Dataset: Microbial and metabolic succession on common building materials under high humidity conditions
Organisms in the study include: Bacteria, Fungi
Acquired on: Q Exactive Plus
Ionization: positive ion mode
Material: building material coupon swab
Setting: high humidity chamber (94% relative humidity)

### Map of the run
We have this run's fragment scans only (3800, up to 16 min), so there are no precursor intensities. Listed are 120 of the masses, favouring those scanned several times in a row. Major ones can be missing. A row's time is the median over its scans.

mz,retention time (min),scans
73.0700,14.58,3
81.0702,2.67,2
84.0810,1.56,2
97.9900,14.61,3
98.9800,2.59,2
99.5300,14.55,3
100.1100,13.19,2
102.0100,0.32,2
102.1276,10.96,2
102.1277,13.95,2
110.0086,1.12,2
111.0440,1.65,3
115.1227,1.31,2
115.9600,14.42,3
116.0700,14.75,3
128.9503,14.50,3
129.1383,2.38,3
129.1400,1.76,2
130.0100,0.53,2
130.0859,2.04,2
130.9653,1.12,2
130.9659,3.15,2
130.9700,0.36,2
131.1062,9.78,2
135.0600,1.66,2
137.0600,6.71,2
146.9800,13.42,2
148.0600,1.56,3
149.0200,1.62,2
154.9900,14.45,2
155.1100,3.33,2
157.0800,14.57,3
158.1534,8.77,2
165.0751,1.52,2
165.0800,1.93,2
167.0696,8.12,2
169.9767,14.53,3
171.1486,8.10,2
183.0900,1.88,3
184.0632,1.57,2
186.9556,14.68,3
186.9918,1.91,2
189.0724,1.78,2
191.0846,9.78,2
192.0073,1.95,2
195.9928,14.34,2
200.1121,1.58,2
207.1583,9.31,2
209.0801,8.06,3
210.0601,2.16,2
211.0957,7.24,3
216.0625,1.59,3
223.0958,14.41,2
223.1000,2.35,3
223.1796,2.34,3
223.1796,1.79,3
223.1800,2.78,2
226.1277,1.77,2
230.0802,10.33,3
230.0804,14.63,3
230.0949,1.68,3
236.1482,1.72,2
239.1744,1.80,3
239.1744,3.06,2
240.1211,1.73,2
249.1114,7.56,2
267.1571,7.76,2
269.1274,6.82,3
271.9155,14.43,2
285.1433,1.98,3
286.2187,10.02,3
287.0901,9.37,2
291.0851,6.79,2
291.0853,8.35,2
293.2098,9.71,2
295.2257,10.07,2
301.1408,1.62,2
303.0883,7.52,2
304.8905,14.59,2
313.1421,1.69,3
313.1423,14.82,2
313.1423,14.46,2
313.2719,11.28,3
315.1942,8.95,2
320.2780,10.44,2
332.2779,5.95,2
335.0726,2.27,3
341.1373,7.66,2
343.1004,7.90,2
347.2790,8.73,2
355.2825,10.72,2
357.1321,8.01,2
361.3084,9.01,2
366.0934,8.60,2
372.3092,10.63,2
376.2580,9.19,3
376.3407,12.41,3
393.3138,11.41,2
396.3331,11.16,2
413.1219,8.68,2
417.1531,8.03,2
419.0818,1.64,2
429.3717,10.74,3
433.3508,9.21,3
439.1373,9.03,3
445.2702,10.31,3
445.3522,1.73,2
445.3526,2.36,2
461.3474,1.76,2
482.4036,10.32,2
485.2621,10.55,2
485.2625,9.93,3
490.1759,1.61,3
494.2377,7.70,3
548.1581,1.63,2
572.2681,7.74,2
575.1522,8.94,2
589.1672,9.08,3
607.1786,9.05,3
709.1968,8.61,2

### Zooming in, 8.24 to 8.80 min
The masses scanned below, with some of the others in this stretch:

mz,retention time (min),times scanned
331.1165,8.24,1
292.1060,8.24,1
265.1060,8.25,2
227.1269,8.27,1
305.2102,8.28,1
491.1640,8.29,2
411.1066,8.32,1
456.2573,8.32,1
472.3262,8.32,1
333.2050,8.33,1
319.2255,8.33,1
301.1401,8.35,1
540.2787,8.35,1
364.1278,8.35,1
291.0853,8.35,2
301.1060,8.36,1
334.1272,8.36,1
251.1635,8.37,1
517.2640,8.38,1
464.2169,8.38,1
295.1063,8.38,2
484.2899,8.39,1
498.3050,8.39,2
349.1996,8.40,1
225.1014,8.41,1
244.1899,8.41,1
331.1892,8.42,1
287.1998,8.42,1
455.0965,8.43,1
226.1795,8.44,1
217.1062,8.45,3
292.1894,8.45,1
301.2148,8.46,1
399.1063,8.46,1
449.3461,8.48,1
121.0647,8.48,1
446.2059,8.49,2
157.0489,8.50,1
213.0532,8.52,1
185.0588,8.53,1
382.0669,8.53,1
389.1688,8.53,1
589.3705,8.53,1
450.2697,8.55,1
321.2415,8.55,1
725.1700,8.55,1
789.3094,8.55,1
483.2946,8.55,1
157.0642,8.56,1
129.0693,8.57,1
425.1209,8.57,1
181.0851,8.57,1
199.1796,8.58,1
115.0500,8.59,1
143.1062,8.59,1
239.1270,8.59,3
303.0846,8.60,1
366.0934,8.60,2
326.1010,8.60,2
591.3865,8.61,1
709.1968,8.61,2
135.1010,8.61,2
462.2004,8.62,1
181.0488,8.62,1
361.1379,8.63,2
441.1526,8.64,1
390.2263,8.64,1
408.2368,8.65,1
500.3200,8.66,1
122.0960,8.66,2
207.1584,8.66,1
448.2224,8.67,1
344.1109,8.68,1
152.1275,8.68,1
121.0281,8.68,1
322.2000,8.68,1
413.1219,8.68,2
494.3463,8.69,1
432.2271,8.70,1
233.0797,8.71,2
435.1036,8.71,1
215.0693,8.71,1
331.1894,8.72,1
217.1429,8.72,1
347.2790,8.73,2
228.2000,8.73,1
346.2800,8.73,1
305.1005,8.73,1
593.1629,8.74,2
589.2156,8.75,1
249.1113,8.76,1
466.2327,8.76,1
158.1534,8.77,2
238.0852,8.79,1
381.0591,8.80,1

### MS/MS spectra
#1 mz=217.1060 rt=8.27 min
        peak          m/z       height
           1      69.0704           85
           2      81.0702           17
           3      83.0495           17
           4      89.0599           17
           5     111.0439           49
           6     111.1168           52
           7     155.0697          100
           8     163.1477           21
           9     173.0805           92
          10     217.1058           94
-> Likely formula C10H16O5 ([M+H]+, ion C10H17O5+). (p = 0.85).
Annotated peaks: 69.0704 C5H9+ | 81.0702 C6H9+ | 83.0495 C5H7O+ | 89.0599 C4H9O2+ | 111.0439 C6H7O2+ | 111.1168 C8H15+ | 155.0697 C8H11O3+ loss of C2H6O2 | 173.0805 C8H13O4+ loss of C2H4O | 217.1058 C10H17O5+ (precursor)

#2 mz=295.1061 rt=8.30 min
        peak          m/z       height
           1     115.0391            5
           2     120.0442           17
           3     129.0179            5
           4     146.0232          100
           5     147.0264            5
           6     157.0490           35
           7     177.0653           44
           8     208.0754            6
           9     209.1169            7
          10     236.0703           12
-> [M+H]+ of C17H14N2O3, probably cyclopenin, CN1C(=O)c2ccccc2N=C(O)C12OC2c1ccccc1. (p = 0.76).
Annotated peaks: 115.0391 C5H7O3+ | 120.0442 C7H6NO+ | 177.0653 C9H9N2O2+ | 208.0754 C14H10NO+ loss of C3H5NO2 | 236.0703 C15H10NO2+ loss of C2H5NO
Ranked candidates for C17H14N2O3 [M+H]+: cyclopenin, CN1C(=O)c2ccccc2N=C(O)C12OC2c1ccccc1 (0.76) | none of these (0.24)

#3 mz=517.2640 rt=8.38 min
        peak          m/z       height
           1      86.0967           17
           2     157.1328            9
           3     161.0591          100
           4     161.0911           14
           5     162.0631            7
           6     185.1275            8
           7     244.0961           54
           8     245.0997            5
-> Fragments with one fitting formula: 161.0911 C6H13N2O3+, 86.0967 C5H12N+. No confident formula. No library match.

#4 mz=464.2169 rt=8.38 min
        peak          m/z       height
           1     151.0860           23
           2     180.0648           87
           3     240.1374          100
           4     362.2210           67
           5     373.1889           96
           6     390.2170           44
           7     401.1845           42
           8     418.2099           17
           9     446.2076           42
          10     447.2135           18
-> Likely formula C26H29N3O5 ([M+H]+, ion C26H30N3O5+). (p = 0.98).
Annotated peaks: 151.0860 C8H11N2O+ | 180.0648 C9H10NO3+ | 240.1374 C16H18NO+ | 362.2210 C23H28N3O+ | 373.1889 C24H25N2O2+ loss of C2H5NO3 | 390.2170 C24H28N3O2+ loss of C2H2O3 | 401.1845 C25H25N2O3+ loss of CH5NO2 | 418.2099 C25H28N3O3+ loss of CH2O2 | 446.2076 C26H28N3O4+ loss of H2O

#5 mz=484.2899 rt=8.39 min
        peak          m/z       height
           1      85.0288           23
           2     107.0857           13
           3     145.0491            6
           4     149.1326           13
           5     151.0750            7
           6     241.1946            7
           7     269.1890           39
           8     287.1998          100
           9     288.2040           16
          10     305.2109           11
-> Likely formula C25H38O8 ([M+NH4]+, ion C25H42NO8+). (p = 0.93).
Annotated peaks: 85.0288 C4H5O2+ | 107.0857 C8H11+ | 145.0491 C6H9O4+ | 149.1326 C11H17+ | 151.0750 C9H11O2+ | 241.1946 C18H25+ | 287.1998 C19H27O2+ | 305.2109 C19H29O3+

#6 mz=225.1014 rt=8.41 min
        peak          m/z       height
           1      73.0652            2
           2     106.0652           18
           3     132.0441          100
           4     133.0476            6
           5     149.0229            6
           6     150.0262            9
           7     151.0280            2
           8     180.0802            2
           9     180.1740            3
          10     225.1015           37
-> Ion formula C14H13N2O+; adduct and structure open. (p = 0.99).
Annotated peaks: 106.0652 C7H8N+ | 132.0441 C8H6NO+ loss of C6H7N | 225.1015 C14H13N2O+ (precursor)

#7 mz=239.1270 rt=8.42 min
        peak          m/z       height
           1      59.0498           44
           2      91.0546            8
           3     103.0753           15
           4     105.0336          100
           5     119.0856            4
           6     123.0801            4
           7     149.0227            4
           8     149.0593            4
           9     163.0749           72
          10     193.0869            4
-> Likely formula C13H18O4 ([M+H]+, ion C13H19O4+). (p = 0.98).
Annotated peaks: 59.0498 C3H7O+ | 91.0546 C7H7+ | 103.0753 C5H11O2+ | 105.0336 C7H5O+ | 119.0856 C9H11+ | 163.0749 C10H11O2+ loss of C3H8O2
Ranked candidates for C13H18O4 [M+H]+: 2-[2-(2-methoxyethoxy)ethoxy]-1-phenylethanone, COCCOCCOCC(=O)c1ccccc1 (0.14) | 1-(2-hydroxypropoxy)propan-2-yl benzoate, CC(O)COCC(C)OC(=O)c1ccccc1 (0.09) | none of these (0.77)

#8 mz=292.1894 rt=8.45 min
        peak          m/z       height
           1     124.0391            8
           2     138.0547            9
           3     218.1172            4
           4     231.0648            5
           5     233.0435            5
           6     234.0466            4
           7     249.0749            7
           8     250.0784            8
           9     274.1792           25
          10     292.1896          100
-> Likely formula C17H25NO3 ([M+H]+, ion C17H26NO3+). (p = 0.75).
Annotated peaks: 124.0391 C6H6NO2+ | 138.0547 C7H8NO2+ | 218.1172 C13H16NO2+ loss of C4H10O | 274.1792 C17H24NO2+ loss of H2O | 292.1896 C17H26NO3+ (precursor)

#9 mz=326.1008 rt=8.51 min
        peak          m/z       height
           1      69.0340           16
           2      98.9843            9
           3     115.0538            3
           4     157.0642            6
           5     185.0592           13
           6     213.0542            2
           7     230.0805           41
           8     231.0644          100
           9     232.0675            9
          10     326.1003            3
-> Tentative composition C18H16NO5+. (p = 0.66).
Annotated peaks: 69.0340 C4H5O+ | 157.0642 C11H9O+ | 185.0592 C12H9O2+ | 230.0805 C13H12NO3+ loss of C5H4O2 | 231.0644 C13H11O4+ loss of C5H5NO | 326.1003 C18H16NO5+ (precursor)
Ranked candidates: Pestalamide A, CC(CC(=O)NC(=O)c1coc(Cc2ccccc2)cc1=O)C(=O)O as [M+H-H2O]+ (0.12) | O=C1CCC(O)=C1NC(=O)c1coc(Cc2ccccc2)cc1=O as [M+H]+ (in silico) (0.07) | none of these (0.81)

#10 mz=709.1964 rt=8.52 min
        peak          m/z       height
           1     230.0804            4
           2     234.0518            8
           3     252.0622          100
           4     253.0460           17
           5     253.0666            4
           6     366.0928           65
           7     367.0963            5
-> Tentative composition C36H34N2NaO12+. (p = 0.78).
Annotated peaks: 230.0804 C13H12NO3+ | 234.0518 C13H9NNaO2+ | 252.0622 C13H11NNaO3+

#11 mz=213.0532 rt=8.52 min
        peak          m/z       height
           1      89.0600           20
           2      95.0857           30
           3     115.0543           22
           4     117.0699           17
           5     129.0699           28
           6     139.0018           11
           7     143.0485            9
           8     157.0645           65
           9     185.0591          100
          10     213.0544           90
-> Tentative composition C13H9O3+. Another ion of the same compound would help confirm this. (p = 0.64).
Annotated peaks: 115.0543 C9H7+ loss of C4H2O3 | 129.0699 C10H9+ loss of C3O3 | 143.0485 C10H7O+ loss of C3H2O2 | 157.0645 C11H9O+ loss of C2O2 | 185.0591 C12H9O2+ loss of CO | 213.0544 C13H9O3+ (precursor)

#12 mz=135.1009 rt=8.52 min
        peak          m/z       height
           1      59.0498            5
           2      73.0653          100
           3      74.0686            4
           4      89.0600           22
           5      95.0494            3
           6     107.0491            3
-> [M+H]+ of C6H14O3, probably 2-(2-Ethoxyethoxy)ethanol, CCOCCOCCO. (p = 0.80).
Annotated peaks: 59.0498 C3H7O+ loss of C3H8O2 | 73.0653 C4H9O+ from *CCOCC | 89.0600 C4H9O2+ loss of C2H6O
Ranked candidates for C6H14O3 [M+H]+: 2-(2-Ethoxyethoxy)ethanol, CCOCCOCCO (0.80) | none of these (0.20)

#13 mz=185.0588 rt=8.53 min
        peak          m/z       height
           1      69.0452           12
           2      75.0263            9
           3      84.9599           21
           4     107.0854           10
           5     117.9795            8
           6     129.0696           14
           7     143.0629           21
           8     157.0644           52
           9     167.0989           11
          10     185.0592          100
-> Tentative composition C12H9O2+.

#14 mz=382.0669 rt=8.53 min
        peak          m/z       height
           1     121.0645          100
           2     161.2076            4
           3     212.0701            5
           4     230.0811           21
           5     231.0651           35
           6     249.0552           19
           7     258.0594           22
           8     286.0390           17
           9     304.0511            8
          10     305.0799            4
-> Ranked ion formulas (unconfirmed): C17H17ClNO7+ 0.23. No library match.

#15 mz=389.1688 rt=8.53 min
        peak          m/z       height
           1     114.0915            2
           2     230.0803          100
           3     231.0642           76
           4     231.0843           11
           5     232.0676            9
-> Likely formula C20H24N2O6 ([M+H]+, ion C20H25N2O6+). (p = 0.90).
Annotated peaks: 230.0803 C13H12NO3+ | 231.0642 C13H11O4+

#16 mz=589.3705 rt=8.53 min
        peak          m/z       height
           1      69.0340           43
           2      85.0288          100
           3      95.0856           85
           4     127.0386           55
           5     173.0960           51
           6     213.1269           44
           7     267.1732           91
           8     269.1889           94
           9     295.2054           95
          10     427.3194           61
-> Likely formula C34H52O8 ([M+H]+, ion C34H53O8+). (p = 0.84). Class: Steroids and steroid derivatives.
Annotated peaks: 69.0340 C4H5O+ | 85.0288 C4H5O2+ | 95.0856 C7H11+ | 127.0386 C6H7O3+ | 173.0960 C12H13O+ | 213.1269 C15H17O+ | 267.1732 C19H23O+ | 269.1889 C19H25O+ | 295.2054 C21H27O+ | 427.3194 C28H43O3+

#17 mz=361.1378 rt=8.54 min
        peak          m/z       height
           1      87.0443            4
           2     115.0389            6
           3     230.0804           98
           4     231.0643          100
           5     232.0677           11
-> Likely formula C18H17NO6 ([M+NH4]+, ion C18H21N2O6+). (p = 0.71).
Annotated peaks: 87.0443 C4H7O2+ | 115.0389 C5H7O3+ | 230.0804 C13H12NO3+ | 231.0643 C13H11O4+
Ranked candidates for C18H17NO6 [M+NH4]+: Pestalamide A, CC(CC(=O)NC(=O)c1coc(Cc2ccccc2)cc1=O)C(=O)O (0.39) | none of these (0.61)

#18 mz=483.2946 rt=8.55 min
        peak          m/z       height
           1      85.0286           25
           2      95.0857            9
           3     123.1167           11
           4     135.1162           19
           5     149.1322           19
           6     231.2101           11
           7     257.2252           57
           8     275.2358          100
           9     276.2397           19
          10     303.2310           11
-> Losses from the precursor: C6H12O6 to 303.2310. Ranked ion formulas (unconfirmed): C26H43O8+ 0.67; C27H39N4O4+ 0.11. The first would be C26H42O8 as [M+H]+. Assuming C26H43O8+: fragments: 303.2310 C20H31O2+, 275.2358 C19H31O+, 257.2252 C19H29+, 231.2101 C17H27+, 149.1322 C11H17+, 135.1162 C10H15+, 123.1167 C9H15+, 95.0857 C7H11+, 85.0286 C4H5O2+. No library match.

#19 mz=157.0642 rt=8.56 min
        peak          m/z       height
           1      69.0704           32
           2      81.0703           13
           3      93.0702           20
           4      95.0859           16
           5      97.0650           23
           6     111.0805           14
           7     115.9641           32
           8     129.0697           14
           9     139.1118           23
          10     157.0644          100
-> Tentative composition C11H9O+.

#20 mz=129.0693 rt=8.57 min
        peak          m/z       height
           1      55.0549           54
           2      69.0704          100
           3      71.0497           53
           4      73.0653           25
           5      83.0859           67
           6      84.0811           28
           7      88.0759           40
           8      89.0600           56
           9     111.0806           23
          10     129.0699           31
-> Fragments with one fitting formula: 55.0549 C4H7+. No confident formula. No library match.

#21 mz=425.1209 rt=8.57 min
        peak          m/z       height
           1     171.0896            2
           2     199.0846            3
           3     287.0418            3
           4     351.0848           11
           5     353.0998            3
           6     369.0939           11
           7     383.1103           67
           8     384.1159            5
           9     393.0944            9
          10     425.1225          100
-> Likely formula C23H20O8 ([M+H]+, ion C23H21O8+). (p = 0.89).
Annotated peaks: 351.0848 C20H15O6+ loss of C3H6O2 | 353.0998 C20H17O6+ loss of C3H4O2 | 383.1103 C21H19O7+ loss of C2H2O | 393.0944 C22H17O7+ loss of CH4O | 425.1225 C23H21O8+ (precursor)
Ranked candidates for C23H20O8 [M+H]+: demethylkotanin, COc1cc(C)c2c(OC)cc(=O)oc2c1-c1c(O)cc(C)c2c(OC)cc(=O)oc12 (0.12) | Isokotanin B, COc1cc2oc(=O)cc(OC)c2c(C)c1-c1c(O)cc2oc(=O)cc(OC)c2c1C (0.03) | none of these (0.85)

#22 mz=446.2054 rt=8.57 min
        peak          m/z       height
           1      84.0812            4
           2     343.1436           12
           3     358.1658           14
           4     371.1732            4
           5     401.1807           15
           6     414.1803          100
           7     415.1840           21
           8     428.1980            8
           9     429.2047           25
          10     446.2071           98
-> Likely formula C26H27N3O4 ([M+H]+, ion C26H28N3O4+). (p = 0.90).
Annotated peaks: 84.0812 C5H10N+ | 343.1436 C22H19N2O2+ | 358.1658 C23H22N2O2+• | 371.1732 C24H23N2O2+ loss of C2H5NO2 | 414.1803 C25H24N3O3+ loss of CH4O | 428.1980 C26H26N3O3+ loss of H2O | 429.2047 C26H27N3O3+• | 446.2071 C26H28N3O4+ (precursor)
Ranked candidates for C26H27N3O4 [M+H]+: CC1(C)C=Cc2c(ccc3c2[N+]([O-])=C2C3=CC34NC(=O)C5(CCCN5C3=O)CC4C2(C)C)O1 (0.19) | CC1(C)C=Cc2cc3c(cc2O1)[N+]([O-])=C1C3=CC23NC(=O)C4(CCCN4C2=O)CC3C1(C)C (0.14) | none of these (0.67)

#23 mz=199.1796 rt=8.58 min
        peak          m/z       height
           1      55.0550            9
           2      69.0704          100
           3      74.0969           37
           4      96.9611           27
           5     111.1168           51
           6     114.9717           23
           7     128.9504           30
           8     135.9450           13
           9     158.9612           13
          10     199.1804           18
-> Tentative composition C11H23N2O+. Another ion of the same compound would help confirm this. (p = 0.65).
Annotated peaks: 55.0550 C4H7+ | 69.0704 C5H9+ | 74.0969 C4H12N+ | 111.1168 C8H15+ loss of C3H8N2O | 199.1804 C11H23N2O+ (precursor)

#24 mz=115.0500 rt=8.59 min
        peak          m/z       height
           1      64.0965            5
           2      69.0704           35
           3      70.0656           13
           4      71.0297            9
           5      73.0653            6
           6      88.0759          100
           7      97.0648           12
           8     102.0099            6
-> Likely formula C4H6N2O2 ([M+H]+, ion C4H7N2O2+). Much of the strong signal is not assigned to this ion.

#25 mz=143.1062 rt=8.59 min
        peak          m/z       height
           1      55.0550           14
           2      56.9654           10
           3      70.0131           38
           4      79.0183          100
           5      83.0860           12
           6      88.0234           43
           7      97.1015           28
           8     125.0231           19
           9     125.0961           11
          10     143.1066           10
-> Likely formula C8H14O2 ([M+H]+, ion C8H15O2+). Much of the strong signal is not assigned to this ion.

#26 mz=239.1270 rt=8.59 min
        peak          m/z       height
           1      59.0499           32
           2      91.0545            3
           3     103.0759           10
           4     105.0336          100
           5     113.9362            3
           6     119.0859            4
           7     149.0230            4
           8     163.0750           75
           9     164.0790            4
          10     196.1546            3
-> Likely formula C13H18O4 ([M+H]+, ion C13H19O4+). (p = 0.99).
Annotated peaks: 59.0499 C3H7O+ | 103.0759 C5H11O2+ | 105.0336 C7H5O+ | 163.0750 C10H11O2+ loss of C3H8O2
Ranked candidates for C13H18O4 [M+H]+: 2-[2-(2-methoxyethoxy)ethoxy]-1-phenylethanone, COCCOCCOCC(=O)c1ccccc1 (0.14) | 1-(2-hydroxypropoxy)propan-2-yl benzoate, CC(O)COCC(C)OC(=O)c1ccccc1 (0.09) | none of these (0.77)

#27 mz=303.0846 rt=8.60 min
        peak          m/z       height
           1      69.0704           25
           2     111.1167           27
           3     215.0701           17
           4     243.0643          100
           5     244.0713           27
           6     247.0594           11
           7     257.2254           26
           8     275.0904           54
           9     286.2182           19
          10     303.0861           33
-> Likely formula C16H14O6 ([M+H]+, ion C16H15O6+). (p = 0.86).
Annotated peaks: 69.0704 C5H9+ | 215.0701 C13H11O3+ loss of C3H4O3 | 243.0643 C14H11O4+ loss of C2H4O2 | 247.0594 C13H11O5+ loss of C3H4O | 275.0904 C15H15O5+ loss of CO | 303.0861 C16H15O6+ (precursor)

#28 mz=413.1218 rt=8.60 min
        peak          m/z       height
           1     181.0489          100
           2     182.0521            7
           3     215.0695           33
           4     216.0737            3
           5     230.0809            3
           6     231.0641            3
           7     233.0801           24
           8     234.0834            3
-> Likely formula C22H20O8 ([M+H]+, ion C22H21O8+). (p = 0.99).
Annotated peaks: 181.0489 C9H9O4+ | 215.0695 C13H11O3+ | 233.0801 C13H13O4+

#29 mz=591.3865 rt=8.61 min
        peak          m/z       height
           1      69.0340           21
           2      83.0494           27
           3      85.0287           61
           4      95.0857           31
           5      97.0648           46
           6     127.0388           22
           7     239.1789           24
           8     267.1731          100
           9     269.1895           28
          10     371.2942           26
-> Ion formula C34H55O8+; adduct and structure open. (p = 0.99).
Annotated peaks: 69.0340 C4H5O+ | 83.0494 C5H7O+ | 85.0287 C4H5O2+ | 95.0857 C7H11+ | 97.0648 C6H9O+ | 127.0388 C6H7O3+ | 239.1789 C18H23+ | 267.1731 C19H23O+ | 269.1895 C19H25O+ | 371.2942 C25H39O2+

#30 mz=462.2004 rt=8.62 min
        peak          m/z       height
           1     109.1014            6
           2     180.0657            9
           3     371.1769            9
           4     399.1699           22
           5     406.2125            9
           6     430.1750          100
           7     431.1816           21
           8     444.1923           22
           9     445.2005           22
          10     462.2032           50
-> Tentative composition C26H28N3O5+. (p = 0.85).
Annotated peaks: 109.1014 C8H13+ | 180.0657 C9H10NO3+ | 371.1769 C24H23N2O2+ loss of C2H5NO3 | 399.1699 C25H23N2O3+ loss of CH5NO2 | 406.2125 C24H28N3O3+ loss of C2O2 | 430.1750 C25H24N3O4+ loss of CH4O | 431.1816 C25H25N3O4+• | 444.1923 C26H26N3O4+ loss of H2O | 445.2005 C26H27N3O4+• | 462.2032 C26H28N3O5+ (precursor)

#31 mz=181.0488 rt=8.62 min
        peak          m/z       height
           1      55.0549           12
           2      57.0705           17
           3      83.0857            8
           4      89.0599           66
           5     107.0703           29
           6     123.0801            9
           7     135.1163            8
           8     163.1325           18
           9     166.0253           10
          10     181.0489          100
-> Tentative composition C9H9O4+.

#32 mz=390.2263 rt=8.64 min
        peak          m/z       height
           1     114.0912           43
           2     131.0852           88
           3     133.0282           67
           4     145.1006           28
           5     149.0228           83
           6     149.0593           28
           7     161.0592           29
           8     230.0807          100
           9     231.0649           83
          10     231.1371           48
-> Ion formula C22H32NO5+; adduct and structure open. (p = 1.00).
Annotated peaks: 114.0912 C6H12NO+ | 131.0852 C10H11+ | 133.0282 C8H5O2+ | 145.1006 C11H13+ | 149.0228 C8H5O3+ | 149.0593 C9H9O2+ | 161.0592 C10H9O2+ | 230.0807 C13H12NO3+ | 231.0649 C13H11O4+ | 231.1371 C15H19O2+

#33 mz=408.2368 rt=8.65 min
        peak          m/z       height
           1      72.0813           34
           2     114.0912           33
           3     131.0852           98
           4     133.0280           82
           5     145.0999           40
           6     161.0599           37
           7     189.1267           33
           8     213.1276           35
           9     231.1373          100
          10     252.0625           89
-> [M+H]+ of C22H33NO6. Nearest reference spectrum Berkedrimane B, CC(=O)NC(C(=O)OC1CCC(C)(C)C2CC=C3C(=O)OCC3(O)C12C)C(C)C; the fit is partial, so an isomer is as likely.
Annotated peaks: 72.0813 C4H10N+ | 114.0912 C6H12NO+ | 131.0852 C10H11+ | 133.0280 C8H5O2+ | 161.0599 C10H9O2+ | 213.1276 C15H17O+ | 231.1373 C15H19O2+

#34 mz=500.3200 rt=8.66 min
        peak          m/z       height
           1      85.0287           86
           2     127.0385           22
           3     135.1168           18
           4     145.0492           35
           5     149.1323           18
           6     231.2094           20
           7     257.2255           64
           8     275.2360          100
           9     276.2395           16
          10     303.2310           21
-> Likely formula C26H42O8 ([M+NH4]+, ion C26H46NO8+). (p = 0.99).
Annotated peaks: 85.0287 C4H5O2+ | 127.0385 C6H7O3+ | 135.1168 C10H15+ | 145.0492 C6H9O4+ | 149.1323 C11H17+ | 231.2094 C17H27+ | 257.2255 C19H29+ | 275.2360 C19H31O+ | 303.2310 C20H31O2+

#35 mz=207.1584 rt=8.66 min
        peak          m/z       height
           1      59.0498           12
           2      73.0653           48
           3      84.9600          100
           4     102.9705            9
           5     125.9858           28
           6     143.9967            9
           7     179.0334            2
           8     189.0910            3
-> Likely formula C10H22O4 ([M+H]+, ion C10H23O4+). Much of the strong signal is not assigned to this ion.

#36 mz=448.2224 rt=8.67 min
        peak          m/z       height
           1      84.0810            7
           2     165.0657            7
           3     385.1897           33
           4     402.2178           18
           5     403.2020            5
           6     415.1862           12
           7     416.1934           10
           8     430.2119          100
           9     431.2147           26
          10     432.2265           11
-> Likely formula C26H29N3O4 ([M+H]+, ion C26H30N3O4+). (p = 0.97).
Annotated peaks: 84.0810 C5H10N+ | 165.0657 C8H9N2O2+ | 385.1897 C25H25N2O2+ loss of CH5NO2 | 402.2178 C25H28N3O2+ loss of CH2O2 | 403.2020 C25H27N2O3+ loss of CH3NO | 430.2119 C26H28N3O3+ loss of H2O

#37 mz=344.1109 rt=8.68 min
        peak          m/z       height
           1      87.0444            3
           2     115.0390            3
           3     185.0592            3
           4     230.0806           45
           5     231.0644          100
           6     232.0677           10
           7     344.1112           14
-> Elutes with scan 17, and the two masses fit one molecule, C18H17NO6, as [M+NH4]+ there and [M+H]+ here. The ion is then C18H18NO6+.
Annotated peaks: 230.0806 C13H12NO3+ | 231.0644 C13H11O4+ | 344.1112 C18H18NO6+ (precursor)
Ranked candidates for C18H17NO6 [M+H]+: Pestalamide A, CC(CC(=O)NC(=O)c1coc(Cc2ccccc2)cc1=O)C(=O)O (0.52) | CC(CC(=O)O)C(=O)NC(=O)c1coc(Cc2ccccc2)cc1=O (in silico) (0.03) | none of these (0.45)

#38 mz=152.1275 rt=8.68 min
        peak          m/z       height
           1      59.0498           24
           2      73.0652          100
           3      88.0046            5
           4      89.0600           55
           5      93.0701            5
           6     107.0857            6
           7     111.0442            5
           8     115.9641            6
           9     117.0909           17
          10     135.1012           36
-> Tentatively 2-(2-Ethoxyethoxy)ethanol, CCOCCOCCO or a related isomer (C6H14O3, [M+NH4]+). (p = 0.51).
Annotated peaks: 59.0498 C3H7O+ | 73.0652 C4H9O+ | 89.0600 C4H9O2+ | 117.0909 C6H13O2+ loss of H2O + NH3 | 135.1012 C6H15O3+ loss of NH3
Ranked candidates for C6H14O3 [M+NH4]+: 2-(2-Ethoxyethoxy)ethanol, CCOCCOCCO (0.50) | none of these (0.50)

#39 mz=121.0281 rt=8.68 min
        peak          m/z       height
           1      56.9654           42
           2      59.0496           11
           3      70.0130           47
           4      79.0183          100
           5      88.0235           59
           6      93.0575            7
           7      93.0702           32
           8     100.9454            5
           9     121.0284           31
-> Tentative composition C7H5O2+. This scan alone may not settle the call. Much of the strong signal is not assigned to this ion.

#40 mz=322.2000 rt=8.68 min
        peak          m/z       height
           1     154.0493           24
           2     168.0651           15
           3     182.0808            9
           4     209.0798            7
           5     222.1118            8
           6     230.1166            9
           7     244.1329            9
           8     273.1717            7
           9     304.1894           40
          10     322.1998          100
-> Tentatively CCC1Oc2ccn(OC)c(=O)c2C2C(C)CC(C)C(O)C12C or a related isomer (C18H27NO4, [M+H]+). (p = 0.50).
Annotated peaks: 154.0493 C7H8NO3+ | 168.0651 C8H10NO3+ | 182.0808 C9H12NO3+ | 209.0798 C11H13O4+ | 222.1118 C12H16NO3+ | 244.1329 C15H18NO2+ | 273.1717 C17H23NO2+• | 304.1894 C18H26NO3+ loss of H2O | 322.1998 C18H28NO4+ (precursor)
Ranked candidates for C18H27NO4 [M+H]+: CCC1Oc2ccn(OC)c(=O)c2C2C(C)CC(C)C(O)C12C (0.25) | none of these (0.75)

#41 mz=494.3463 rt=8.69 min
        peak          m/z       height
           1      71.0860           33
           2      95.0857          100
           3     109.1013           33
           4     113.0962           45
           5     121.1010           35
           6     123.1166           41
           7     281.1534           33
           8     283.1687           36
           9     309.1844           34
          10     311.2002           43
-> Ion formula C28H48NO6+; adduct and structure open. (p = 1.00).
Annotated peaks: 71.0860 C5H11+ | 95.0857 C7H11+ | 109.1013 C8H13+ | 113.0962 C7H13O+ | 121.1010 C9H13+ | 123.1166 C9H15+

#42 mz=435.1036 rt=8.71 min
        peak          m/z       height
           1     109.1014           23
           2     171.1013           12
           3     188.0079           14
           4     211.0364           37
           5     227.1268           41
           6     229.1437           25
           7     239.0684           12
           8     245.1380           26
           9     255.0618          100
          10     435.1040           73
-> Elutes with scan 28, and the two masses fit one molecule, C22H20O8, as [M+H]+ there and [M+Na]+ here. Tentatively CC=CC1=CC2=CC(=O)C(C)(OC(=O)c3c(OC)cc(O)cc3OC)C(=O)C2=CO1 or a related isomer (C22H20O8, [M+Na]+). (p = 0.52).
Annotated peaks: 109.1014 C8H13+ | 188.0079 C8H5NaO4+• | 211.0364 C11H8NaO3+ | 239.0684 C13H12NaO3+ | 255.0618 C13H12NaO4+ | 435.1040 C22H20NaO8+ (precursor)
Ranked candidates for C22H20O8 [M+Na]+: CC=CC1=CC2=CC(=O)C(C)(OC(=O)c3c(OC)cc(O)cc3OC)C(=O)C2=CO1 (0.24) | 4'-hydroxy-3'-methoxy-(S)-mitorubrin, CC=CC1=CC2=CC(=O)C(C)(OC(=O)c3c(C)cc(O)c(O)c3OC)C(=O)C2=CO1 (0.15) | 6'-hydroxy-3'-methoxy-mitorubrin, CC=CC1=CC2=CC(=O)C(C)(OC(=O)c3c(OC)cc(O)c(O)c3C)C(=O)C2=CO1 (0.04) | none of these (0.57)

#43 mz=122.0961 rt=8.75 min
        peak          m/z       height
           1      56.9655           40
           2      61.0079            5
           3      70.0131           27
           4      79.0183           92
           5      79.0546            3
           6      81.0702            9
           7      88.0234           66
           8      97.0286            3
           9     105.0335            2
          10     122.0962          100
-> Ion formula C8H12N+; adduct and structure open. This scan alone may not settle the call. Much of the strong signal is not assigned to this ion.

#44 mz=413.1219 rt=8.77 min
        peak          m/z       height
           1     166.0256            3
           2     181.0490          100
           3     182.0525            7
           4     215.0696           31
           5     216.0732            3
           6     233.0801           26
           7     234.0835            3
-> Appears at about the same time as scan 42, and together they fit one molecule, C22H20O8, as [M+Na]+ there and [M+H]+ here. The ion is then C22H21O8+.
Annotated peaks: 181.0490 C9H9O4+ | 215.0696 C13H11O3+ | 233.0801 C13H13O4+

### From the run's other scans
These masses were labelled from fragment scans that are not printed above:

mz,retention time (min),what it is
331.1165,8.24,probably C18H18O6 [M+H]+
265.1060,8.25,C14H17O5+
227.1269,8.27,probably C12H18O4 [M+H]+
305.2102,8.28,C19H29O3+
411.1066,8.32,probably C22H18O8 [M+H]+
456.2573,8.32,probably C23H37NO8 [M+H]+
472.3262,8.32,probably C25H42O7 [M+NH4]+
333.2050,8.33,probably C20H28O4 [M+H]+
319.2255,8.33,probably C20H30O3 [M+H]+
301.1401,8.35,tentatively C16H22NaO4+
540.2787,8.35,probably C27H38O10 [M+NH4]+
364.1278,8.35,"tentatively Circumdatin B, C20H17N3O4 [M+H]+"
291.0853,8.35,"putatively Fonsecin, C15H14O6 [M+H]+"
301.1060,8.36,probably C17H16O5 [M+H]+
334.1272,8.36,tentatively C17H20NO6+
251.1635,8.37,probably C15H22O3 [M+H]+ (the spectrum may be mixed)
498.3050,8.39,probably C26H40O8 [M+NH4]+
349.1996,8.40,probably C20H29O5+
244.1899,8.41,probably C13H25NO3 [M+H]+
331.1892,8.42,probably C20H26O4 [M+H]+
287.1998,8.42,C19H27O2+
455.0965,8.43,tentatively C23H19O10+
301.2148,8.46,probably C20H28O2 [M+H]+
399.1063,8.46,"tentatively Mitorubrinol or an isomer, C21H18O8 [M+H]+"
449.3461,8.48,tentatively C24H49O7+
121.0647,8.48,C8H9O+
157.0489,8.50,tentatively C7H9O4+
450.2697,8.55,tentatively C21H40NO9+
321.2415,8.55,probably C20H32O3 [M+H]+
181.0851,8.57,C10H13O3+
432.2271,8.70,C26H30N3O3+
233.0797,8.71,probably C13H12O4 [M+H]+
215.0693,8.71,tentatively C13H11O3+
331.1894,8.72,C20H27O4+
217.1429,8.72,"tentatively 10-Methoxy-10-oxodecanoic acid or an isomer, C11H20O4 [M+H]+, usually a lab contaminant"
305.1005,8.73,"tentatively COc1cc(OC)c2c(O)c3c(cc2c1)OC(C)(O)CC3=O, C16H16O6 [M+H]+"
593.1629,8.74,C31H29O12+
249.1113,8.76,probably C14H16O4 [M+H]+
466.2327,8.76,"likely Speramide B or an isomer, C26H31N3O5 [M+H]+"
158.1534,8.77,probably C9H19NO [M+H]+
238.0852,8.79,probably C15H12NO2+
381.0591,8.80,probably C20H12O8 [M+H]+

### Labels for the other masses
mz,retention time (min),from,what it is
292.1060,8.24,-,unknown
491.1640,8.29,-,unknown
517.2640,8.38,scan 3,unknown
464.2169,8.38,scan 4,probably C26H29N3O5 [M+H]+
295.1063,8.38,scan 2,"likely cyclopenin, C17H14N2O3 [M+H]+"
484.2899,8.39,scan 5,probably C25H38O8 [M+NH4]+
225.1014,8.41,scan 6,C14H13N2O+
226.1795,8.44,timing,probably [M+H-H2O]+ of the molecule that gives 244.1899 (C13H25NO3)
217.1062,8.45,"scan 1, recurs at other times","probably C10H16O5 [M+H]+ (perhaps background, or a peak's tail)"
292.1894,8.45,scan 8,probably C17H25NO3 [M+H]+
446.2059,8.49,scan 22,probably C26H27N3O4 [M+H]+
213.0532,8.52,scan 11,tentatively C13H9O3+
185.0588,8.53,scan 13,tentatively C12H9O2+
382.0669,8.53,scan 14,unknown
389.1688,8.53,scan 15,probably C20H24N2O6 [M+H]+
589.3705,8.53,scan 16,probably C34H52O8 [M+H]+
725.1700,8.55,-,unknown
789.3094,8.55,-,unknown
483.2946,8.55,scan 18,unknown
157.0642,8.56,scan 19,tentatively C11H9O+
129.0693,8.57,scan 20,unknown
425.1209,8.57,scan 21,probably C23H20O8 [M+H]+
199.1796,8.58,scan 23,tentatively C11H23N2O+
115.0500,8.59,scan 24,probably C4H6N2O2 [M+H]+ (the spectrum may be mixed)
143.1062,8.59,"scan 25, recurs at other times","probably C8H14O2 [M+H]+ (the spectrum may be mixed) (perhaps background, or a peak's tail)"
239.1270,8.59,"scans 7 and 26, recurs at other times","probably C13H18O4 [M+H]+ (perhaps background, or a peak's tail)"
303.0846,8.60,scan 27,probably C16H14O6 [M+H]+
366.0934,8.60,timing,probably [M+Na]+ of the molecule that gives 344.1109 (C18H17NO6)
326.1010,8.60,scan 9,tentatively C18H16NO5+
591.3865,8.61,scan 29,C34H55O8+
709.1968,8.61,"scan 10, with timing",probably [2M+Na]+ of the molecule that gives 344.1109 (C18H17NO6)
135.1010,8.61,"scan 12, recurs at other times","likely 2-(2-Ethoxyethoxy)ethanol, C6H14O3 [M+H]+, usually a lab contaminant (perhaps background, or a peak's tail)"
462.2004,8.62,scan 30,tentatively C26H28N3O5+
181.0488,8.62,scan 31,tentatively C9H9O4+
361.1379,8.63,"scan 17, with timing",probably [M+NH4]+ of the molecule that gives 344.1109 (C18H17NO6)
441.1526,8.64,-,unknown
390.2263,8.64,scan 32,C22H32NO5+
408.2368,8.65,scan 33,"tentatively Berkedrimane B or an isomer, C22H33NO6 [M+H]+"
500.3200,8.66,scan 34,probably C26H42O8 [M+NH4]+
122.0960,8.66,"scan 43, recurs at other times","probably C8H12N+ (the spectrum may be mixed) (perhaps background, or a peak's tail)"
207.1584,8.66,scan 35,probably C10H22O4 [M+H]+ (the spectrum may be mixed)
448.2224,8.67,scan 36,probably C26H29N3O4 [M+H]+
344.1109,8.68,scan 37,probably C18H17NO6 [M+H]+
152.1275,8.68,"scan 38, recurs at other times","tentatively 2-(2-Ethoxyethoxy)ethanol or an isomer, C6H14O3 [M+NH4]+, usually a lab contaminant (perhaps background, or a peak's tail)"
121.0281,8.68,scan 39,tentatively C7H5O2+ (the spectrum may be mixed)
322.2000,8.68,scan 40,"tentatively CCC1Oc2ccn(OC)c(=O)c2C2C(C)CC(C)C(O)C12C or an isomer, C18H27NO4 [M+H]+"
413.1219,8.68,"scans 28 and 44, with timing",probably [M+H]+ of the molecule that gives 435.1036 (C22H20O8)
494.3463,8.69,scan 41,C28H48NO6+
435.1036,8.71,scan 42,"tentatively CC=CC1=CC2=CC(=O)C(C)(OC(=O)c3c(OC)cc(O)cc3OC)C(=O)C2=CO1 or an isomer, C22H20O8 [M+Na]+"
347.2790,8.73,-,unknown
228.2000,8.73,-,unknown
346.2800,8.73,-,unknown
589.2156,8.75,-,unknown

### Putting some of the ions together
- At 8.41 min, 2 masses probably come from one molecule, C13H25NO3: 244.1899 [M+H]+ and 226.1795 [M+H-H2O]+.
- At 8.68 min, 4 masses probably come from one molecule, C18H17NO6: 344.1109 [M+H]+, 366.0934 [M+Na]+, 361.1379 [M+NH4]+ and 709.1968 [2M+Na]+.
- At 8.71 min, 2 masses probably come from one molecule, tentatively CC=CC1=CC2=CC(=O)C(C)(OC(=O)c3c(OC)cc(O)cc3OC)C(=O)C2=CO1 or an isomer (C22H20O8): 435.1036 [M+Na]+ and 413.1219 [M+H]+.